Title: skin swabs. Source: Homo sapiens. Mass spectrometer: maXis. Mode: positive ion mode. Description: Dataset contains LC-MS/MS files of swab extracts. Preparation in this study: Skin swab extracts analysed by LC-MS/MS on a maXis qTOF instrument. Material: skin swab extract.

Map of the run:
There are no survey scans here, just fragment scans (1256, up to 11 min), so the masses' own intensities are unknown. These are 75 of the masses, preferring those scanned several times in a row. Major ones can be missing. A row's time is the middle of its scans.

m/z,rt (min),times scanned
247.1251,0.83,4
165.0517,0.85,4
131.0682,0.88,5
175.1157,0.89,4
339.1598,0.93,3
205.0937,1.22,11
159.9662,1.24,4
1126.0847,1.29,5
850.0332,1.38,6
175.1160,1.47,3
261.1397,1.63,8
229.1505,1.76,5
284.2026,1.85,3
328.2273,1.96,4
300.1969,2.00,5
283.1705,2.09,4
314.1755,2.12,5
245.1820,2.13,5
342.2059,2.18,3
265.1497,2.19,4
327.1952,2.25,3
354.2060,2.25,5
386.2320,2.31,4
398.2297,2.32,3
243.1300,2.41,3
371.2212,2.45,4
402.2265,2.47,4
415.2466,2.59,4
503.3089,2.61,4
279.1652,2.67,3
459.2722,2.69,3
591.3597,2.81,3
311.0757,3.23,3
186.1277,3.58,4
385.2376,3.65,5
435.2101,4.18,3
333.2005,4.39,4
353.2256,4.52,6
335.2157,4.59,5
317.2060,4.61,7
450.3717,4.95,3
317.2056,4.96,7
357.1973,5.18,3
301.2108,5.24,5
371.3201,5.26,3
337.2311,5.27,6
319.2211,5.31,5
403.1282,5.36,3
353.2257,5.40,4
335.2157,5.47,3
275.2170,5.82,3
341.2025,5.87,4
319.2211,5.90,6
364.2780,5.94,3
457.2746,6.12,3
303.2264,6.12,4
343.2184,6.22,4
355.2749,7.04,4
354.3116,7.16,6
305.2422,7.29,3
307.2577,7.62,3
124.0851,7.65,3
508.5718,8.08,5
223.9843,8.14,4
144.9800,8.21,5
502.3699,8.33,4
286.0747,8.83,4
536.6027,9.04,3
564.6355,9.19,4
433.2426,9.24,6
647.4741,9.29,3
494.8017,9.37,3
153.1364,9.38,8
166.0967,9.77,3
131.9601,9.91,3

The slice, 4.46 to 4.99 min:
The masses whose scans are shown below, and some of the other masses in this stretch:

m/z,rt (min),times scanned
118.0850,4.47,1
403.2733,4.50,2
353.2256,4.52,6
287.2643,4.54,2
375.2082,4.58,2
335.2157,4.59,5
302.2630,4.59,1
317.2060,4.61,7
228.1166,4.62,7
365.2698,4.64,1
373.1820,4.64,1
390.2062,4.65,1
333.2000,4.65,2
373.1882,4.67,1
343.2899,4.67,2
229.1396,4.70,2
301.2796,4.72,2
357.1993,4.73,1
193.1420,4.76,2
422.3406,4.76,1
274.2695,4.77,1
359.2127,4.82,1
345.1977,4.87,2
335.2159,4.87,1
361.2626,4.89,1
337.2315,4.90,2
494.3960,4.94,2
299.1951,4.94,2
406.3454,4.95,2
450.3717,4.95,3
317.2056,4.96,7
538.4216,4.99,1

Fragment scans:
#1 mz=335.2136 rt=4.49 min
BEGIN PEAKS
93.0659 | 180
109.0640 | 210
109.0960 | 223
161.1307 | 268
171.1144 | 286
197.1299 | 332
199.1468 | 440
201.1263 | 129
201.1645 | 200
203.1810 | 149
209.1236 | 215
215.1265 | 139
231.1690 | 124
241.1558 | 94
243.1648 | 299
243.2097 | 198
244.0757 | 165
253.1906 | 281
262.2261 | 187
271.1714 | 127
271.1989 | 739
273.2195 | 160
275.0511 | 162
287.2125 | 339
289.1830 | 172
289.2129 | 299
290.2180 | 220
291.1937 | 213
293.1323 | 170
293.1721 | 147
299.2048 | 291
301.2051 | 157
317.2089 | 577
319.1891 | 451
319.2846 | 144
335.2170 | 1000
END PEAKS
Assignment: Best ion formula, uncertain: C20H29O4+. What was isolated is the M+2 isotope of that ion.

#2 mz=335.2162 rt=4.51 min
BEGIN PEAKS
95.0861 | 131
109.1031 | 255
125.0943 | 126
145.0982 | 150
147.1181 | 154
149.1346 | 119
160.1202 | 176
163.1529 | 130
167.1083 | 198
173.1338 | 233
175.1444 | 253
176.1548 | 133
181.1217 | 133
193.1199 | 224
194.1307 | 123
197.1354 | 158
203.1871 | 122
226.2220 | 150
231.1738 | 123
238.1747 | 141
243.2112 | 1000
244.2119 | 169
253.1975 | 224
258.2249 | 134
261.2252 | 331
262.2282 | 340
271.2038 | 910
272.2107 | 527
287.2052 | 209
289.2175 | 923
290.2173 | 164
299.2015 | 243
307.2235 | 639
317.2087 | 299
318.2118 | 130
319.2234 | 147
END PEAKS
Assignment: Mass differences fit CO to 307.2235. By mass alone: 95.0861 C7H11+.

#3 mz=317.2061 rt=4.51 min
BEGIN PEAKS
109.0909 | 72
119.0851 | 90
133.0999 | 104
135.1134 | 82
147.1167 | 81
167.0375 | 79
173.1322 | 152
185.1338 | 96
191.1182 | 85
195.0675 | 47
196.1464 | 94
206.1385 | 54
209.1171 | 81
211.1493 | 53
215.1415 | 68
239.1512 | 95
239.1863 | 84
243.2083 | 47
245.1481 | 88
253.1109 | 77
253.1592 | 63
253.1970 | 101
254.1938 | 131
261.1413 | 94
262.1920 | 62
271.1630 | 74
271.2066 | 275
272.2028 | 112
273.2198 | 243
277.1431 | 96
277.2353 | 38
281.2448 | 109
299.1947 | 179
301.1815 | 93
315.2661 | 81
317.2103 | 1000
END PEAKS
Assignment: Best ion formula, uncertain: C15H29N2O5+. This spectrum alone may not be enough to confirm it.
Peak formulas, by exact mass:
- 119.0851 C9H11+
- 133.0999 C10H13+
- 135.1134 C5H15N2O2+
- 147.1167 C11H15+
- 173.1322 C13H17+
- 185.1338 C14H17+
- 206.1385 C9H20NO4+
- 209.1171 C12H17O3+
- 243.2083 C13H27N2O2+ loss of C2H2O3
- 245.1481 C11H21N2O4+ loss of C4H8O
- 261.1413 C11H21N2O5+ loss of C4H8
- 271.1630 C13H23N2O4+ loss of C2H6O
- 273.2198 C14H29N2O3+ loss of CO2
- 299.1947 C15H27N2O4+ loss of H2O
- 317.2103 precursor

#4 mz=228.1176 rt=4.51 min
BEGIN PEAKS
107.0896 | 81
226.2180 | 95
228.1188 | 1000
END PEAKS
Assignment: Ion formula C9H19NNaO4+; adduct and structure open. Another ion of the same compound would help confirm this.

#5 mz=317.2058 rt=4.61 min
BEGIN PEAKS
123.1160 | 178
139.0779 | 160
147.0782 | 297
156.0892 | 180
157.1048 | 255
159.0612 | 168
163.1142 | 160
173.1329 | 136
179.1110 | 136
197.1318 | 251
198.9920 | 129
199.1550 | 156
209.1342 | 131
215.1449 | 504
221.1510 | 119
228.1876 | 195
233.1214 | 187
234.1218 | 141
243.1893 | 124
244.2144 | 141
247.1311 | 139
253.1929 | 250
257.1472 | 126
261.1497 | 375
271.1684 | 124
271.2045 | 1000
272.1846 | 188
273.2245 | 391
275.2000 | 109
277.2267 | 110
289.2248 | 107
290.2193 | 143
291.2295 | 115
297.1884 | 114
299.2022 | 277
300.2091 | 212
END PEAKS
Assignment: Best ion formula, uncertain: C18H30NaO3+. This spectrum alone may not be enough to confirm it.
Peak formulas, by exact mass:
- 147.0782 C8H12NaO+
- 173.1329 C13H17+
- 215.1449 C15H19O+
- 247.1311 C13H20NaO3+ loss of C5H10
- 271.1684 C16H24NaO2+ loss of C2H6O
- 271.2045 C17H28NaO+ loss of CH2O2

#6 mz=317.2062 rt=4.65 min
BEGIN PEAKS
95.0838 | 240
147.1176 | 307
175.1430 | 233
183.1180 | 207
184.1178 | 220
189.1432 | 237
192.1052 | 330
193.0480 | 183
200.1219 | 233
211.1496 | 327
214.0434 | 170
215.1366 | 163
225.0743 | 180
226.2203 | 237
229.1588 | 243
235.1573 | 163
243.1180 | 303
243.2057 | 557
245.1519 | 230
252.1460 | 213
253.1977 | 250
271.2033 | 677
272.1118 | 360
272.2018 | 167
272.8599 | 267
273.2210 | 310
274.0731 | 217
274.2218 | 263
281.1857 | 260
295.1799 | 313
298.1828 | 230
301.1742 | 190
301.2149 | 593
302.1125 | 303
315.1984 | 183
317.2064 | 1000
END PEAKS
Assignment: Best ion formula, uncertain: C15H29N2O5+. This spectrum alone may not be enough to confirm it.

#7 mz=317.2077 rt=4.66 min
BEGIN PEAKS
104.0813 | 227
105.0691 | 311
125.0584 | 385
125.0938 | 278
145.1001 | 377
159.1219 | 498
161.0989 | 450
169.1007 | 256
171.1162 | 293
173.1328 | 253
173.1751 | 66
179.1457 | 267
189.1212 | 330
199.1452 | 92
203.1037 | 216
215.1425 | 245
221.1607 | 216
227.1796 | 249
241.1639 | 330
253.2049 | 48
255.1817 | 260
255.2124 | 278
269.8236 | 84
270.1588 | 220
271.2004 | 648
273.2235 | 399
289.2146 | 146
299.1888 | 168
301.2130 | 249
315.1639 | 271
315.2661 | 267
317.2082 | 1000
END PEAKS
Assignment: Best ion formula, uncertain: C20H29O3+. A better scan would help confirm this.

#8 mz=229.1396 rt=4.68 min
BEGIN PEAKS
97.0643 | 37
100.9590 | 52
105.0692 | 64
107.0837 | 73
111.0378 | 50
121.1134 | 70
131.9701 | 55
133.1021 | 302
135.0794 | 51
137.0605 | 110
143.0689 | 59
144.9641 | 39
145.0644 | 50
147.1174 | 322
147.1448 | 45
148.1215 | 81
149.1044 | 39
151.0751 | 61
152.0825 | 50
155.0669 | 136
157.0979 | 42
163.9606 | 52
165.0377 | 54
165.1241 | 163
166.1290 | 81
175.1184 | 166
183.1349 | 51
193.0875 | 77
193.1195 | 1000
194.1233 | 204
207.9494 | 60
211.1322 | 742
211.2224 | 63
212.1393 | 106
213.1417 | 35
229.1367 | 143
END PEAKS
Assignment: Mass differences fit 2 H2O to 193.1195, CH2O2 + H2O to 165.1241.

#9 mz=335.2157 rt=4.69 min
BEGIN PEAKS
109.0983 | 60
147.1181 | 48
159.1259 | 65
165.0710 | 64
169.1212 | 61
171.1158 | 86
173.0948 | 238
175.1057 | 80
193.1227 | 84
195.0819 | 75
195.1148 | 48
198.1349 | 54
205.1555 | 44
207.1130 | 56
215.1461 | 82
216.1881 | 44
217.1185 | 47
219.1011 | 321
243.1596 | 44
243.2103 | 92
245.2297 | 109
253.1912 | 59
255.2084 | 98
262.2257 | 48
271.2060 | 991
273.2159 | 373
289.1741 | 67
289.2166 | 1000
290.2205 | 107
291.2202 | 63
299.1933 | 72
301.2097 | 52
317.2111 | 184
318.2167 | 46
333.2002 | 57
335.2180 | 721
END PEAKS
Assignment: Best ion formula, uncertain: C20H29O4+. What was isolated is the M+2 isotope of that ion.

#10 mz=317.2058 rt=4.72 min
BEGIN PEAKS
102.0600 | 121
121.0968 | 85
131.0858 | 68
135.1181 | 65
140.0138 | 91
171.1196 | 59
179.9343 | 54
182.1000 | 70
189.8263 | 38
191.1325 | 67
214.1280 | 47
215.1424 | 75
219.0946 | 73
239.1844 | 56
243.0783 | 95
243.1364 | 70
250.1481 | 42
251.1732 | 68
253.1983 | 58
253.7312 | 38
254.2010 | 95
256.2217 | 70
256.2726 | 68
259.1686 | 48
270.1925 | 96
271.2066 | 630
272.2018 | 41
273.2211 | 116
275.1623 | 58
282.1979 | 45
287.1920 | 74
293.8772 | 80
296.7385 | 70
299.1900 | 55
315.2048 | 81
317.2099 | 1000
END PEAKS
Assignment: Best ion formula, uncertain: C15H29N2O5+. This spectrum alone may not be enough to confirm it.

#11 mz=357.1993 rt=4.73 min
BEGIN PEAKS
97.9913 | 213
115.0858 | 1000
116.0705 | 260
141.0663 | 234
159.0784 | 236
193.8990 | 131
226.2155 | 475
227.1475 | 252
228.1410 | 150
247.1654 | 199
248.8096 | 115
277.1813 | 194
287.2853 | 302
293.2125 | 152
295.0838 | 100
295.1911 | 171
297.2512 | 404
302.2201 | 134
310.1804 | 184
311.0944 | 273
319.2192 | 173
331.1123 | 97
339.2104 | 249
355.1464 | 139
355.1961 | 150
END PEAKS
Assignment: Best ion formula, uncertain: C20H30NaO4+. Another ion of the same compound would help confirm this. Some main peaks are unassigned, so the spectrum may be mixed.

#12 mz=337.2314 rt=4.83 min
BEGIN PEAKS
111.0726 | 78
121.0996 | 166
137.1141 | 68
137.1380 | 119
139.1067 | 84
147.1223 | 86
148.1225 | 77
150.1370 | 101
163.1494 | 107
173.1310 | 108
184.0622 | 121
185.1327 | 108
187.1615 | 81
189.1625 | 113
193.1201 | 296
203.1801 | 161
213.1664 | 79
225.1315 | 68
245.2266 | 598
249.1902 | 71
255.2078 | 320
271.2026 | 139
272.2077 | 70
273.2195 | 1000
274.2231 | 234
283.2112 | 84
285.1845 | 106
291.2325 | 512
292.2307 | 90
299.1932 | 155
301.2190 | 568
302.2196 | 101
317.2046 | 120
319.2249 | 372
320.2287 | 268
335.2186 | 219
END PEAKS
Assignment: By mass alone: 163.1494 C12H19+.

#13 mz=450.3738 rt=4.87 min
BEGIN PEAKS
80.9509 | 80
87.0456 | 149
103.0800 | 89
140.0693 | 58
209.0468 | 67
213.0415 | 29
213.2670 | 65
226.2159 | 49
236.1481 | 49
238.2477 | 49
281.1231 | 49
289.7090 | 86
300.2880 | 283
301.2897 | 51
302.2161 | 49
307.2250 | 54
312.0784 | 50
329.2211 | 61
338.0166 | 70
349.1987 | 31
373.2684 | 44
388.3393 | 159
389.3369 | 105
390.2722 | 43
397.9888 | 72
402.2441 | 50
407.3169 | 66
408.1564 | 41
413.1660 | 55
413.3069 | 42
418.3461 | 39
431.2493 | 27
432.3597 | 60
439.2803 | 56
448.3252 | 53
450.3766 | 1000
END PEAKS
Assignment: Mass differences fit H2O to 432.3597, CH4O to 418.3461. By mass alone: 87.0456 C4H7O2+.

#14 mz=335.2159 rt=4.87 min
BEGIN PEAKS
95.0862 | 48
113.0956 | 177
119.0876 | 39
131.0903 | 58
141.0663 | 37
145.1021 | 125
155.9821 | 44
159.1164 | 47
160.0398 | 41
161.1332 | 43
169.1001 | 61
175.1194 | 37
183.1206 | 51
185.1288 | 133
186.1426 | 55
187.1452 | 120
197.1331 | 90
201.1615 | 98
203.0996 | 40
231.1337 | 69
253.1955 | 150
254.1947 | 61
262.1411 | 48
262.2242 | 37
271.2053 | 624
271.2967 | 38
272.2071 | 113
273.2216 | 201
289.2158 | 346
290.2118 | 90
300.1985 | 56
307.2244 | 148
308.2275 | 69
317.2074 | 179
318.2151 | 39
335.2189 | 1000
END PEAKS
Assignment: Mass differences fit H2O to 317.2074. By mass alone: 95.0862 C7H11+.

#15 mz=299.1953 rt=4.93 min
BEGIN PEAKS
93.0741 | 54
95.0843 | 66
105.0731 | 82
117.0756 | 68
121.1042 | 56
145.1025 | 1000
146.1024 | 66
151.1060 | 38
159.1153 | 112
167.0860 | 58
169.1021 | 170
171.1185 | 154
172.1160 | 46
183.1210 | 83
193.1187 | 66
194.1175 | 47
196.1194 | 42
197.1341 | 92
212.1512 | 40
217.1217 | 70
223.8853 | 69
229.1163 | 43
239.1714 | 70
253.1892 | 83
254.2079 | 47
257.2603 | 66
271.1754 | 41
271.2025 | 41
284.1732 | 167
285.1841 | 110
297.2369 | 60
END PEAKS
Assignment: Formula candidates: C15H27N2O4+, score 0.77. Top candidate: [M+H]+ of C15H26N2O4. Under C15H27N2O4+: fragments: 271.2025 C14H27N2O3+, 253.1892 C14H25N2O2+, 229.1163 C10H17N2O4+, 217.1217 C14H17O2+, 194.1175 C11H16NO2+, 193.1187 C7H17N2O4+, 171.1185 C13H15+, 169.1021 C13H13+, 167.0860 C13H11+, 159.1153 C12H15+, 145.1025 C11H13+, 95.0843 C7H11+.

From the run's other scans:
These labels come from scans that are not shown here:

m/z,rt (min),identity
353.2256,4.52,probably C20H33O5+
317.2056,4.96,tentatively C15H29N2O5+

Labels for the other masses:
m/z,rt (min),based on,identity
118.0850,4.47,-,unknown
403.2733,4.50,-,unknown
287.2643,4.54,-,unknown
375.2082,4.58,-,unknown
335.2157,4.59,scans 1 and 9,perhaps an isotope peak of C20H29O4+
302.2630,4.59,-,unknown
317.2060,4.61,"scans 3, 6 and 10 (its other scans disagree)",tentatively C15H29N2O5+
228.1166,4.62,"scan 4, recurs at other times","probably C9H19NNaO4+ (perhaps background, or a peak's tail)"
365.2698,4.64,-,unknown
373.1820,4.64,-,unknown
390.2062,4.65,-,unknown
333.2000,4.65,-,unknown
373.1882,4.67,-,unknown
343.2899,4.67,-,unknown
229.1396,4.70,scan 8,unknown
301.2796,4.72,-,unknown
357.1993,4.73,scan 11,tentatively C20H30NaO4+ (the spectrum may be mixed)
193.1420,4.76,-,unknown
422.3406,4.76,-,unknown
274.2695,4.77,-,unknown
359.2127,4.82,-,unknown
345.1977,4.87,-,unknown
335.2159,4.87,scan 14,unknown
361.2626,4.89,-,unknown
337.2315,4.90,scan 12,unknown
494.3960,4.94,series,"likely a PEG-type polymer or detergent, in a series with steps of C2H4O"
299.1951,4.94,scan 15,unknown
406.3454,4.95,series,"likely a PEG-type polymer or detergent, in a series with steps of C2H4O"
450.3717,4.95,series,"likely a PEG-type polymer or detergent, in a series with steps of C2H4O"
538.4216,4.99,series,"likely a PEG-type polymer or detergent, in a series with steps of C2H4O"